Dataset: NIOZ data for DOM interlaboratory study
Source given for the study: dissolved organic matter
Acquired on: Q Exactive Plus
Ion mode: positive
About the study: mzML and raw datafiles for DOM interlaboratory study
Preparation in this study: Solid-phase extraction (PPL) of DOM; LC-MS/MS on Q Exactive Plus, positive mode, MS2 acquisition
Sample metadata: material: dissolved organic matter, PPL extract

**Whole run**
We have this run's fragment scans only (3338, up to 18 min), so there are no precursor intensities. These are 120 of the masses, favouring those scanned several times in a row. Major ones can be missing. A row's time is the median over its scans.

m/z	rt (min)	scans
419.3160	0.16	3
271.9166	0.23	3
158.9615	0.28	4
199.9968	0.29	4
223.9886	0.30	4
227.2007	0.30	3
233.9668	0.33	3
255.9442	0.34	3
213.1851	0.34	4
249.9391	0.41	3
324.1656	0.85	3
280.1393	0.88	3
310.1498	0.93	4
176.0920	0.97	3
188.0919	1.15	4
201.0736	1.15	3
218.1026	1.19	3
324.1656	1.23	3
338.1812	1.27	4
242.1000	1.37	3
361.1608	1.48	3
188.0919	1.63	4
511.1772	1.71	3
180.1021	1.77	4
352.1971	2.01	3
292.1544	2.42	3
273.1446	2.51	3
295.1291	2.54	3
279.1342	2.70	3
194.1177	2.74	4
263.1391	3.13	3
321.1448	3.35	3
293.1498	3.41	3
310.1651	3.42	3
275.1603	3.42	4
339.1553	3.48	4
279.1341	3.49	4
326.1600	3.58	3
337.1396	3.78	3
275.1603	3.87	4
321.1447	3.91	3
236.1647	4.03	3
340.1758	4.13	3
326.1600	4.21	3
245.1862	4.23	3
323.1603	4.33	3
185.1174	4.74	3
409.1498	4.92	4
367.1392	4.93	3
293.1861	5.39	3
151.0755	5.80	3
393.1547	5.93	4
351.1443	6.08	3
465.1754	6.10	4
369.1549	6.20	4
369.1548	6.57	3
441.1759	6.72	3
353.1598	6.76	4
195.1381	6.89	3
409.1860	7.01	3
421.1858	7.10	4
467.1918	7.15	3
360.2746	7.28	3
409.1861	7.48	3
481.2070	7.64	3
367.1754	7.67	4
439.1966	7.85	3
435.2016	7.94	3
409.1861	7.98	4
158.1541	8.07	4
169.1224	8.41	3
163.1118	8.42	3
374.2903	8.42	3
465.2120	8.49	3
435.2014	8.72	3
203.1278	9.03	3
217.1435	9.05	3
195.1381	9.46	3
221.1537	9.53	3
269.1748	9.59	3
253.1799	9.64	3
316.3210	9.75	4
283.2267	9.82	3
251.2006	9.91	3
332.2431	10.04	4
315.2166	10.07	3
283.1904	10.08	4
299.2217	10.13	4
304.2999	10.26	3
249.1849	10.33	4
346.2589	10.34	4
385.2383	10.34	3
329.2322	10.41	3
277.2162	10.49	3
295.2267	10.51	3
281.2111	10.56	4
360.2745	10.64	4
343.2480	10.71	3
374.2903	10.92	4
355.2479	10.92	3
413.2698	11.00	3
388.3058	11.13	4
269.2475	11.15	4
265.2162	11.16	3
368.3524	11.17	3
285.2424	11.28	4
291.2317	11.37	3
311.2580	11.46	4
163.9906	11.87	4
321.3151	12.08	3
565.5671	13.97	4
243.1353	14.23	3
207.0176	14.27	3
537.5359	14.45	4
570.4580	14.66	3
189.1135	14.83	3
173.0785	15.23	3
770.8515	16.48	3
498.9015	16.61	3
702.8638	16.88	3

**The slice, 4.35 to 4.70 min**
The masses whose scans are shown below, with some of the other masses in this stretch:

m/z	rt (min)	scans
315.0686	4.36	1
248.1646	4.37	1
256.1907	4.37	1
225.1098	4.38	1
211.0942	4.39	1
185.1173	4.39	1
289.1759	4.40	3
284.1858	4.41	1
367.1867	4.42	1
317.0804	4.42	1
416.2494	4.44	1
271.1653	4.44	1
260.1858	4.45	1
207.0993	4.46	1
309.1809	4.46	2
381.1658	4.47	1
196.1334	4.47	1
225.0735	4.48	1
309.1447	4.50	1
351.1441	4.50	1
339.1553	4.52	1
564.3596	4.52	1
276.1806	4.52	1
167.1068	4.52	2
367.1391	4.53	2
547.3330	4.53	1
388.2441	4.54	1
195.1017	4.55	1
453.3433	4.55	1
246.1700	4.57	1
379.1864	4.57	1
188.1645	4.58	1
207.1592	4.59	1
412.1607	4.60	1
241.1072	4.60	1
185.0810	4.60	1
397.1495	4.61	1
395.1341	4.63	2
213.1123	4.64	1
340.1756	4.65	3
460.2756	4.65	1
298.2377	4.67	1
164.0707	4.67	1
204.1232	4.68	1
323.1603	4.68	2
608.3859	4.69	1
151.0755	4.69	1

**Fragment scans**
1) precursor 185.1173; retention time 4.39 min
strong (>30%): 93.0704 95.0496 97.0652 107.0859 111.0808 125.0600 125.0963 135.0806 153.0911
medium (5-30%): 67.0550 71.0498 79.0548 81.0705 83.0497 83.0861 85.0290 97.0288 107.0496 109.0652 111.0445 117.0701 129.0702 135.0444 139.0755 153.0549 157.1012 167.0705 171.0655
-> Tentatively the lipid FA 9:2;O methyl ester (C10H16O3, [M+H]+).
Peaks: 153.0911 C9H13O2+ (loss of CH4O); 139.0755 C8H11O2+ (loss of C2H6O); 135.0806 C9H11O+; 125.0963 C8H13O+ (loss of C2H4O2); 125.0600 C7H9O2+ (loss of C3H8O); 117.0701 C9H9+; 111.0808 C7H11O+ (loss of C3H6O2); 111.0445 C6H7O2+ (loss of C4H10O); 109.0652 C7H9O+ (loss of C3H8O2); 107.0859 C8H11+ (loss of C2H6O3); 107.0496 C7H7O+; 97.0652 C6H9O+ (loss of C4H8O2); 97.0288 C5H5O2+ (loss of C5H12O); 95.0496 C6H7O+ (loss of C4H10O2); 93.0704 C7H9+ (loss of C3H8O3); 85.0290 C4H5O2+ (loss of C6H12O); 83.0861 C6H11+ (loss of C4H6O3); 83.0497 C5H7O+ (loss of C5H10O2); 81.0705 C6H9+ (loss of C4H8O3); 79.0548 C6H7+ (loss of C4H10O3); 71.0498 C4H7O+ (loss of C6H10O2); 67.0550 C5H7+ (loss of C5H10O3)

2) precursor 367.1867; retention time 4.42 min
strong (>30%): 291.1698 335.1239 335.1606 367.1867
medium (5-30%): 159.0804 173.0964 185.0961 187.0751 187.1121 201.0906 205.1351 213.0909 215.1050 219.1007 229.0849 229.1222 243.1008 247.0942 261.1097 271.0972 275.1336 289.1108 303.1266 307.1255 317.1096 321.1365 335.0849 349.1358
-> Tentative composition C18H27N2O6+. The call may need more than this one scan.

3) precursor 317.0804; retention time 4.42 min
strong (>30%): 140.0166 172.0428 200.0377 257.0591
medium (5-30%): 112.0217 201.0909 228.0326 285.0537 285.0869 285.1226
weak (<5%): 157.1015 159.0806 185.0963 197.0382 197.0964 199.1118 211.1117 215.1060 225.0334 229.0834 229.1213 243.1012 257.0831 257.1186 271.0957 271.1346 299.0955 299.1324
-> C12H17N2O6S+; most likely C12H16N2O6S as [M+H]+. No structure assigned. Likely class: Carboxylic acids and derivatives.
Peaks: 257.0591 C10H13N2O4S+ (loss of C2H4O2); 229.0834 C9H13N2O5+ (loss of C3H4OS); 228.0326 C9H10NO4S+ (loss of C3H7NO2); 225.0334 C9H9N2O3S+ (loss of C3H8O3); 200.0377 C8H10NO3S+ (loss of C4H7NO3); 197.0382 C8H9N2O2S+ (loss of C4H8O4); 172.0428 C7H10NO2S+ (loss of C5H7NO4); 140.0166 C6H6NOS+ (loss of C6H11NO5); 112.0217 C5H6NS+

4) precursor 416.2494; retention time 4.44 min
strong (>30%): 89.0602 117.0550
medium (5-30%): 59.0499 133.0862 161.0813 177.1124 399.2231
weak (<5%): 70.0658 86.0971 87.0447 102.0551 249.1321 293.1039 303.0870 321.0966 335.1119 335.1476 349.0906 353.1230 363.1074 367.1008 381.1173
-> [M+NH4]+ of C17H34O10; a weak lead is COC(=O)COCCOCCOCCOCCOCCOCCOCCO or something close to it. Likely class: Carboxylic acids and derivatives.
Candidates for C17H34O10 [M+NH4]+, with the chance of each: COC(=O)COCCOCCOCCOCCOCCOCCOCCO, p=38%; none of these, p=62%
Peaks: 399.2231 C17H35O10+ (loss of NH3); 177.1124 C8H17O4+; 161.0813 C7H13O4+; 133.0862 C6H13O3+; 117.0550 C5H9O3+; 89.0602 C4H9O2+; 59.0499 C3H7O+

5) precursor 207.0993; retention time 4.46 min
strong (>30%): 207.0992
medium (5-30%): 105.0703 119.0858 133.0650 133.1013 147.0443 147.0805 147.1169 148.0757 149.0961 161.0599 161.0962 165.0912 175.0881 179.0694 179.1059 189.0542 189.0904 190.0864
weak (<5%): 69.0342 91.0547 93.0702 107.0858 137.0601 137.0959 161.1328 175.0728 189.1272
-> Comes out with scan 1, and the two masses fit one molecule, C10H16O3, as [M+H]+ there and [M+Na]+ here. So this ion is probably C10H16NaO3+.
Peaks: 207.0992 C10H16NaO3+ precursor; 175.0728 C9H12NaO2+ (loss of CH4O); 165.0912 C10H13O2+; 149.0961 C10H13O+; 147.0805 C10H11O+; 137.0959 C9H13O+ (loss of CH3NaO2); 137.0601 C8H9O2+; 133.1013 C10H13+; 133.0650 C9H9O+; 119.0858 C9H11+; 107.0858 C8H11+ (loss of C2H5NaO3); 105.0703 C8H9+; 93.0702 C7H9+ (loss of C3H7NaO3); 91.0547 C7H7+; 69.0342 C4H5O+ (loss of C6H11NaO2)

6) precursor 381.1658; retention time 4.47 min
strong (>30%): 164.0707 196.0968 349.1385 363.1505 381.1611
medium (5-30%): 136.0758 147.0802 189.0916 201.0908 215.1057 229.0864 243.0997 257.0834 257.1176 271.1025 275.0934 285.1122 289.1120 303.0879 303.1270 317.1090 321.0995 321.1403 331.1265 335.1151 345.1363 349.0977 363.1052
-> Reads as calcium adduct ion (CaC12H29N4O7+).

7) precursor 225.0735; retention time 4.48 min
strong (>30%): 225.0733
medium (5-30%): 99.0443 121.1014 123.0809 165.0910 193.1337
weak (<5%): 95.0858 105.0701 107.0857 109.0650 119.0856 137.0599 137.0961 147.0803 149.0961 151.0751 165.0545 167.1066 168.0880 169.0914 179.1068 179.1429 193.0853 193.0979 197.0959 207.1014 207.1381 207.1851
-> Tentative composition C9H14NaO5+. The call may need more than this one scan.

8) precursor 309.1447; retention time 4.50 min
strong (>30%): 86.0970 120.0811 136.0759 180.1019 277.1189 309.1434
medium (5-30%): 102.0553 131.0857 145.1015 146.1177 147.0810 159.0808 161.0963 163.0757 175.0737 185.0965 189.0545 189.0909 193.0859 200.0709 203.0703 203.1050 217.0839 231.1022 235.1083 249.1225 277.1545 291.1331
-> Precursor loses CH4O to 277.1189, C5H7NO3 to 180.1019. Small ions: 146.1177 C7H16NO2+, 145.1015 C11H13+, 136.0759 C8H10NO+, 131.0857 C10H11+, 120.0811 C8H10N+, 102.0553 C4H8NO2+, 86.0970 C5H12N+. Possible markers: 136.0759 (tyrosine immonium), 120.0811 (phenylalanine immonium), 86.0970 (leucine or isoleucine immonium).

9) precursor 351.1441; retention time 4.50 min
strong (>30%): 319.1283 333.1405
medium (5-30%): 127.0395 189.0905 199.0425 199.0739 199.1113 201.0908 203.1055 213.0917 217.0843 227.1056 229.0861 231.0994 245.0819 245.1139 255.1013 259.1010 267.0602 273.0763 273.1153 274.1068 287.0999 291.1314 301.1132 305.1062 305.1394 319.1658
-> Precursor loses CH2O2 to 305.1394. Small ions: 127.0395 C6H7O3+.

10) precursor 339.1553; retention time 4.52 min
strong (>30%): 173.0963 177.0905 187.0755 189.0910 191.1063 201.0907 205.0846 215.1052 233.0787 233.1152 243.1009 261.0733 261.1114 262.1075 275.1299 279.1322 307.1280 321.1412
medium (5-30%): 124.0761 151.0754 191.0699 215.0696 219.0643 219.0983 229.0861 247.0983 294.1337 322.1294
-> Precursor loses NH3 to 322.1294, CH3NO to 294.1337. Small ions: 124.0761 C7H10NO+.

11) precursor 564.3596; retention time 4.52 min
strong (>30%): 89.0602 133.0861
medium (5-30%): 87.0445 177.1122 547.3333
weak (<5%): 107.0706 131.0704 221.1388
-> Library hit: dodecaethylene glycol; C24H50O13; [M+NH4]+; OCCOCCOCCOCCOCCOCCOCCOCCOCCOCCOCCOCCO. Belongs to Organic oxygen compounds / Organooxygen compounds.
Peaks: 547.3333 C24H51O13+ (loss of NH3); 221.1388 C10H21O5+ (piece *CCOCCOCCOCCOCCO); 177.1122 C8H17O4+ (piece *CCOCCOCCOCCO); 133.0861 C6H13O3+ (piece *CCOCCOCCO); 131.0704 C6H11O3+; 89.0602 C4H9O2+ (piece *CCOCCO); 87.0445 C4H7O2+

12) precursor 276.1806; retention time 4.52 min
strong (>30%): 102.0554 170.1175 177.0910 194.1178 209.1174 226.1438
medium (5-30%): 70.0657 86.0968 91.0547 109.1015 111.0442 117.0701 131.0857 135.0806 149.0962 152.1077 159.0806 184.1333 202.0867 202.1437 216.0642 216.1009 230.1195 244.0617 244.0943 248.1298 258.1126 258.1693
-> C13H26NO5+; most likely C13H25NO5 as [M+H]+. No structure assigned.
Peaks: 226.1438 C12H20NO3+; 209.1174 C12H17O3+; 202.1437 C10H20NO3+ (loss of C3H6O2); 194.1178 C11H16NO2+; 184.1333 C10H18NO2+ (loss of C3H8O3); 177.0910 C11H13O2+; 170.1175 C9H16NO2+ (loss of C4H10O3); 159.0806 C11H11O+; 149.0962 C10H13O+; 135.0806 C9H11O+; 131.0857 C10H11+; 117.0701 C9H9+; 111.0442 C6H7O2+; 109.1015 C8H13+ (loss of C5H13NO5); 102.0554 C4H8NO2+ (loss of C9H18O3); 91.0547 C7H7+; 86.0968 C5H12N+ (loss of C8H14O5); 70.0657 C4H8N+

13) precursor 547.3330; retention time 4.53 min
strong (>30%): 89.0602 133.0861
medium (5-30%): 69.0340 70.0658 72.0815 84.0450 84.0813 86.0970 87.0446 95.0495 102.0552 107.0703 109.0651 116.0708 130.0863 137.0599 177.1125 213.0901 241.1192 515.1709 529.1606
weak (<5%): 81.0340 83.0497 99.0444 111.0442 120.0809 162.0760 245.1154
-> Elutes with scan 11, and together they fit one molecule, C24H50O13, as [M+NH4]+ there and [M+H]+ here. From this scan alone: Small ions: 133.0861 C6H13O3+, 130.0863 C6H12NO2+, 116.0708 C5H10NO2+, 109.0651 C7H9O+, 107.0703 C4H11O3+, 102.0552 C4H8NO2+, 95.0495 C6H7O+, 89.0602 C4H9O2+, 87.0446 C4H7O2+, 86.0970 C5H12N+, 84.0813 C5H10N+, 84.0450 C4H6NO+, 70.0658 C4H8N+, 69.0340 C4H5O+. Possible markers: 133.0861 (polyethylene glycol unit), 89.0602 (polyethylene glycol unit), 70.0658 (proline immonium).

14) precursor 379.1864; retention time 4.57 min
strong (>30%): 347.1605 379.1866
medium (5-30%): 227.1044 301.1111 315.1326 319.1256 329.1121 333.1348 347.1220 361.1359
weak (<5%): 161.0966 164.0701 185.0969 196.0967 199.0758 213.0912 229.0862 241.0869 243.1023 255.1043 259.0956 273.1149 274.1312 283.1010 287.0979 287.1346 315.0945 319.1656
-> Tentative formulas, best first: C19H27N2O6+ 0.09. Precursor loses CH4O to 347.1605.

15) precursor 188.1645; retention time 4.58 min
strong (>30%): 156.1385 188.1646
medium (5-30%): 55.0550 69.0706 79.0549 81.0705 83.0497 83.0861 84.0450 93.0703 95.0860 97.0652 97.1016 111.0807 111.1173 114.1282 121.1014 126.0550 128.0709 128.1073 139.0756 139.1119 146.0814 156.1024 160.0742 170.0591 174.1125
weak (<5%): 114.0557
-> C10H22NO2+; most likely C10H21NO2 as [M+H]+. No structure assigned.
Peaks: 188.1646 C10H22NO2+ precursor; 156.1385 C9H18NO+ (loss of CH4O); 139.1119 C9H15O+; 128.1073 C7H14NO+ (loss of C3H8O); 121.1014 C9H13+; 114.1282 C7H16N+ (loss of C3H6O2); 111.1173 C8H15+ (loss of C2H7NO2); 111.0807 C7H11O+; 97.1016 C7H13+ (loss of C3H9NO2); 97.0652 C6H9O+; 95.0860 C7H11+; 93.0703 C7H9+; 84.0450 C4H6NO+; 83.0861 C6H11+ (loss of C4H11NO2); 83.0497 C5H7O+; 81.0705 C6H9+; 79.0549 C6H7+; 69.0706 C5H9+ (loss of C5H13NO2); 55.0550 C4H7+ (loss of C6H15NO2)

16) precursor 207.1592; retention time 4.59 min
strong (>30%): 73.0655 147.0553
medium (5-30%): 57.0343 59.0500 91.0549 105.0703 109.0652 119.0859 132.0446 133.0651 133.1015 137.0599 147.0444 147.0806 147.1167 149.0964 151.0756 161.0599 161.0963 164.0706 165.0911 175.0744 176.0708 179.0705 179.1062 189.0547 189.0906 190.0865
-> C10H23O4+; most likely C10H22O4 as [M+H]+. No structure assigned. Likely class: Organooxygen compounds.
Peaks: 119.0859 C9H11+; 109.0652 C7H9O+; 105.0703 C8H9+; 91.0549 C7H7+; 73.0655 C4H9O+ (loss of C6H14O3); 59.0500 C3H7O+ (loss of C7H16O3); 57.0343 C3H5O+

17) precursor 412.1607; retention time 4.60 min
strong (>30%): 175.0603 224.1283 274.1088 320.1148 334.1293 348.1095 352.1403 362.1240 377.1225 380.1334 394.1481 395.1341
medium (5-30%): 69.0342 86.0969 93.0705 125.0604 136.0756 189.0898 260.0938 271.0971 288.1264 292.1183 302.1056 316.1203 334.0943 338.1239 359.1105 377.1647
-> Tentative composition C19H26NO9+.
Peaks: 395.1341 C19H23O9+ (loss of NH3); 362.1240 C18H20NO7+; 352.1403 C17H22NO7+ (loss of C2H4O2); 348.1095 C17H18NO7+; 338.1239 C16H20NO7+ (loss of C3H6O2); 334.1293 C17H20NO6+ (loss of C2H6O3); 320.1148 C16H18NO6+ (loss of C3H8O3); 292.1183 C15H18NO5+ (loss of C4H8O4); 274.1088 C15H16NO4+ (loss of C4H10O5); 271.0971 C16H15O4+; 224.1283 C12H18NO3+ (loss of C7H8O6); 175.0603 C7H11O5+; 136.0756 C8H10NO+; 125.0604 C7H9O2+; 93.0705 C7H9+; 86.0969 C5H12N+; 69.0342 C4H5O+

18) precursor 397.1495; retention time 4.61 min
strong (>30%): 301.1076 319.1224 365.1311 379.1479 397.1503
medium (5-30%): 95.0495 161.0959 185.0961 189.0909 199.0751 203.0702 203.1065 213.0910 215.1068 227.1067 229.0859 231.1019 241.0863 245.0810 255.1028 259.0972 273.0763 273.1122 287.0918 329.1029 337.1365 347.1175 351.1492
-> C19H25O9+; most likely C19H24O9 as [M+H]+. No structure assigned.
Peaks: 397.1503 C19H25O9+ precursor; 329.1029 C18H17O6+; 301.1076 C17H17O5+; 287.0918 C16H15O5+; 273.1122 C16H17O4+ (loss of C3H8O5); 259.0972 C15H15O4+ (loss of C4H10O5); 255.1028 C16H15O3+; 245.0810 C14H13O4+ (loss of C5H12O5); 231.1019 C14H15O3+ (loss of C5H10O6); 229.0859 C14H13O3+ (loss of C5H12O6); 227.1067 C15H15O2+ (loss of C4H10O7); 215.1068 C14H15O2+ (loss of C5H10O7); 213.0910 C14H13O2+ (loss of C5H12O7); 203.1065 C13H15O2+ (loss of C6H10O7); 203.0702 C12H11O3+ (loss of C7H14O6); 199.0751 C13H11O2+ (loss of C6H14O7); 189.0909 C12H13O2+; 185.0961 C13H13O+; 161.0959 C11H13O+; 95.0495 C6H7O+

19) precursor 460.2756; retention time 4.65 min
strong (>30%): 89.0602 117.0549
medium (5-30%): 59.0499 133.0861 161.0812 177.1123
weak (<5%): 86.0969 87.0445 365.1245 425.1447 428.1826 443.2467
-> Likely COC(=O)COCCOCCOCCOCCOCCOCCOCCOCCO (C19H38O11, [M+NH4]+). Likely class: Carboxylic acids and derivatives.
Candidates for C19H38O11 [M+NH4]+, with the chance of each: COC(=O)COCCOCCOCCOCCOCCOCCOCCOCCO, p=72%; O=C(O)CCOCCOCCOCCOCCOCCOCCOCCOCCO, p=5%; none of these, p=23%
Peaks: 177.1123 C8H17O4+ (piece *CCOCCOCCOCCO); 161.0812 C7H13O4+; 133.0861 C6H13O3+ (piece *CCOCCOCCO); 117.0549 C5H9O3+; 89.0602 C4H9O2+ (piece *CCOCCO); 87.0445 C4H7O2+; 59.0499 C3H7O+

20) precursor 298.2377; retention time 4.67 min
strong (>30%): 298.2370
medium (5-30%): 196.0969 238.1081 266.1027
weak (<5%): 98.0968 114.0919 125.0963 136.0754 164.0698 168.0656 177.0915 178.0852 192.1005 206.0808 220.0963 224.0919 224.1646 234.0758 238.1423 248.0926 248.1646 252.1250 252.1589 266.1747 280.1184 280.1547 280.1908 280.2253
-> Small ions: 125.0963 C8H13O+, 114.0919 C6H12NO+, 98.0968 C6H12N+.

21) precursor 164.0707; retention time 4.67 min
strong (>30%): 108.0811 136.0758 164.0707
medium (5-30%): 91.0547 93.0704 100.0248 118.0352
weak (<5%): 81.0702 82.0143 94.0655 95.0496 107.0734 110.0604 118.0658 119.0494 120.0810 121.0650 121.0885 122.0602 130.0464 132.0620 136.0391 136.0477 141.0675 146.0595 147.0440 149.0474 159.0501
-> The ion is C9H10NO2+. Possibly formed in the source.
Peaks: 164.0707 C9H10NO2+ precursor; 147.0440 C9H7O2+ (loss of NH3); 136.0758 C8H10NO+ (loss of CO); 122.0602 C7H8NO+ (loss of C2H2O); 121.0650 C8H9O+ (loss of HNCO); 120.0810 C8H10N+ (loss of CO2); 119.0494 C8H7O+ (loss of CH3NO); 118.0658 C8H8N+ (loss of CH2O2); 108.0811 C7H10N+ (loss of C2O2); 95.0496 C6H7O+ (loss of C3H3NO); 94.0655 C6H8N+ (loss of C3H2O2); 93.0704 C7H9+ (loss of C2HNO2); 91.0547 C7H7+ (loss of C2H3NO2)

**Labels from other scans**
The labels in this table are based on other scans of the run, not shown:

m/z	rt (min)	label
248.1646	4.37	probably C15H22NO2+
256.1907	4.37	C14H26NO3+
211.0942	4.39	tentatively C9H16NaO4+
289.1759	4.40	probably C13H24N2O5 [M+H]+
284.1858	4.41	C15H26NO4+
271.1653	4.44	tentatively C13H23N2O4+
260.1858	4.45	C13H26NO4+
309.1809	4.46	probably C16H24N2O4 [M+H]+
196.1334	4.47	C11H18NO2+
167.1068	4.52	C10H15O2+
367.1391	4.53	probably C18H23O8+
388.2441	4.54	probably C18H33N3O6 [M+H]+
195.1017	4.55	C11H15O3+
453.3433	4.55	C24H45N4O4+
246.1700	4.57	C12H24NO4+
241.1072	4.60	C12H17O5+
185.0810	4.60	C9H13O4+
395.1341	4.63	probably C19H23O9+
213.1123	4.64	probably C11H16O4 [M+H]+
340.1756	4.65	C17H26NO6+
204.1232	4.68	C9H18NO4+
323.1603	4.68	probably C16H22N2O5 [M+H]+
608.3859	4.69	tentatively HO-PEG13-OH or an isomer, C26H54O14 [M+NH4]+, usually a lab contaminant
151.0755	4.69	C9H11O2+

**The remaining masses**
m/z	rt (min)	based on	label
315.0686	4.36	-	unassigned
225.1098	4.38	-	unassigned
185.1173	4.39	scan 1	tentatively FA 9:2;O methyl ester, C10H16O3 [M+H]+
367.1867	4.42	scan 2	tentatively C18H27N2O6+
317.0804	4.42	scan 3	probably C12H16N2O6S [M+H]+
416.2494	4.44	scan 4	tentatively COC(=O)COCCOCCOCCOCCOCCOCCOCCO or an isomer, C17H34O10 [M+NH4]+, usually a lab contaminant
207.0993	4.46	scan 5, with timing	probably [M+Na]+ of the molecule that gives 185.1173 (tentatively FA 9:2;O methyl ester)
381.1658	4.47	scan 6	probably a calcium adduct ion
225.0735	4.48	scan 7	tentatively C9H14NaO5+
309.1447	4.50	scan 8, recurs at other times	unassigned (perhaps background, or a peak's tail)
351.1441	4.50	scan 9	unassigned
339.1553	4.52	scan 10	unassigned
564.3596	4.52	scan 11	putatively dodecaethylene glycol, C24H50O13 [M+NH4]+, usually a lab contaminant
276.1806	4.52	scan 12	probably C13H25NO5 [M+H]+
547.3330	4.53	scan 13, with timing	probably [M+H]+ of the molecule that gives 564.3596 (putatively dodecaethylene glycol), usually a lab contaminant
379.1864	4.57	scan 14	unassigned
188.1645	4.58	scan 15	probably C10H21NO2 [M+H]+
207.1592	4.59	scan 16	probably C10H22O4 [M+H]+
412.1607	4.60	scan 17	tentatively C19H26NO9+
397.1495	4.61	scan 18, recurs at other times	probably C19H24O9 [M+H]+ (perhaps background, or a peak's tail)
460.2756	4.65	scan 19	likely COC(=O)COCCOCCOCCOCCOCCOCCOCCOCCO, C19H38O11 [M+NH4]+, usually a lab contaminant
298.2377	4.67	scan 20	unassigned
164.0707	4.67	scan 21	C9H10NO2+

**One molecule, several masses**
- At 4.39 min, 2 masses probably come from one molecule, tentatively FA 9:2;O methyl ester (C10H16O3): 185.1173 [M+H]+ and 207.0993 [M+Na]+.
- At 4.52 min, 2 masses probably come from one molecule, putatively dodecaethylene glycol (C24H50O13), usually a lab contaminant: 564.3596 [M+NH4]+ and 547.3330 [M+H]+.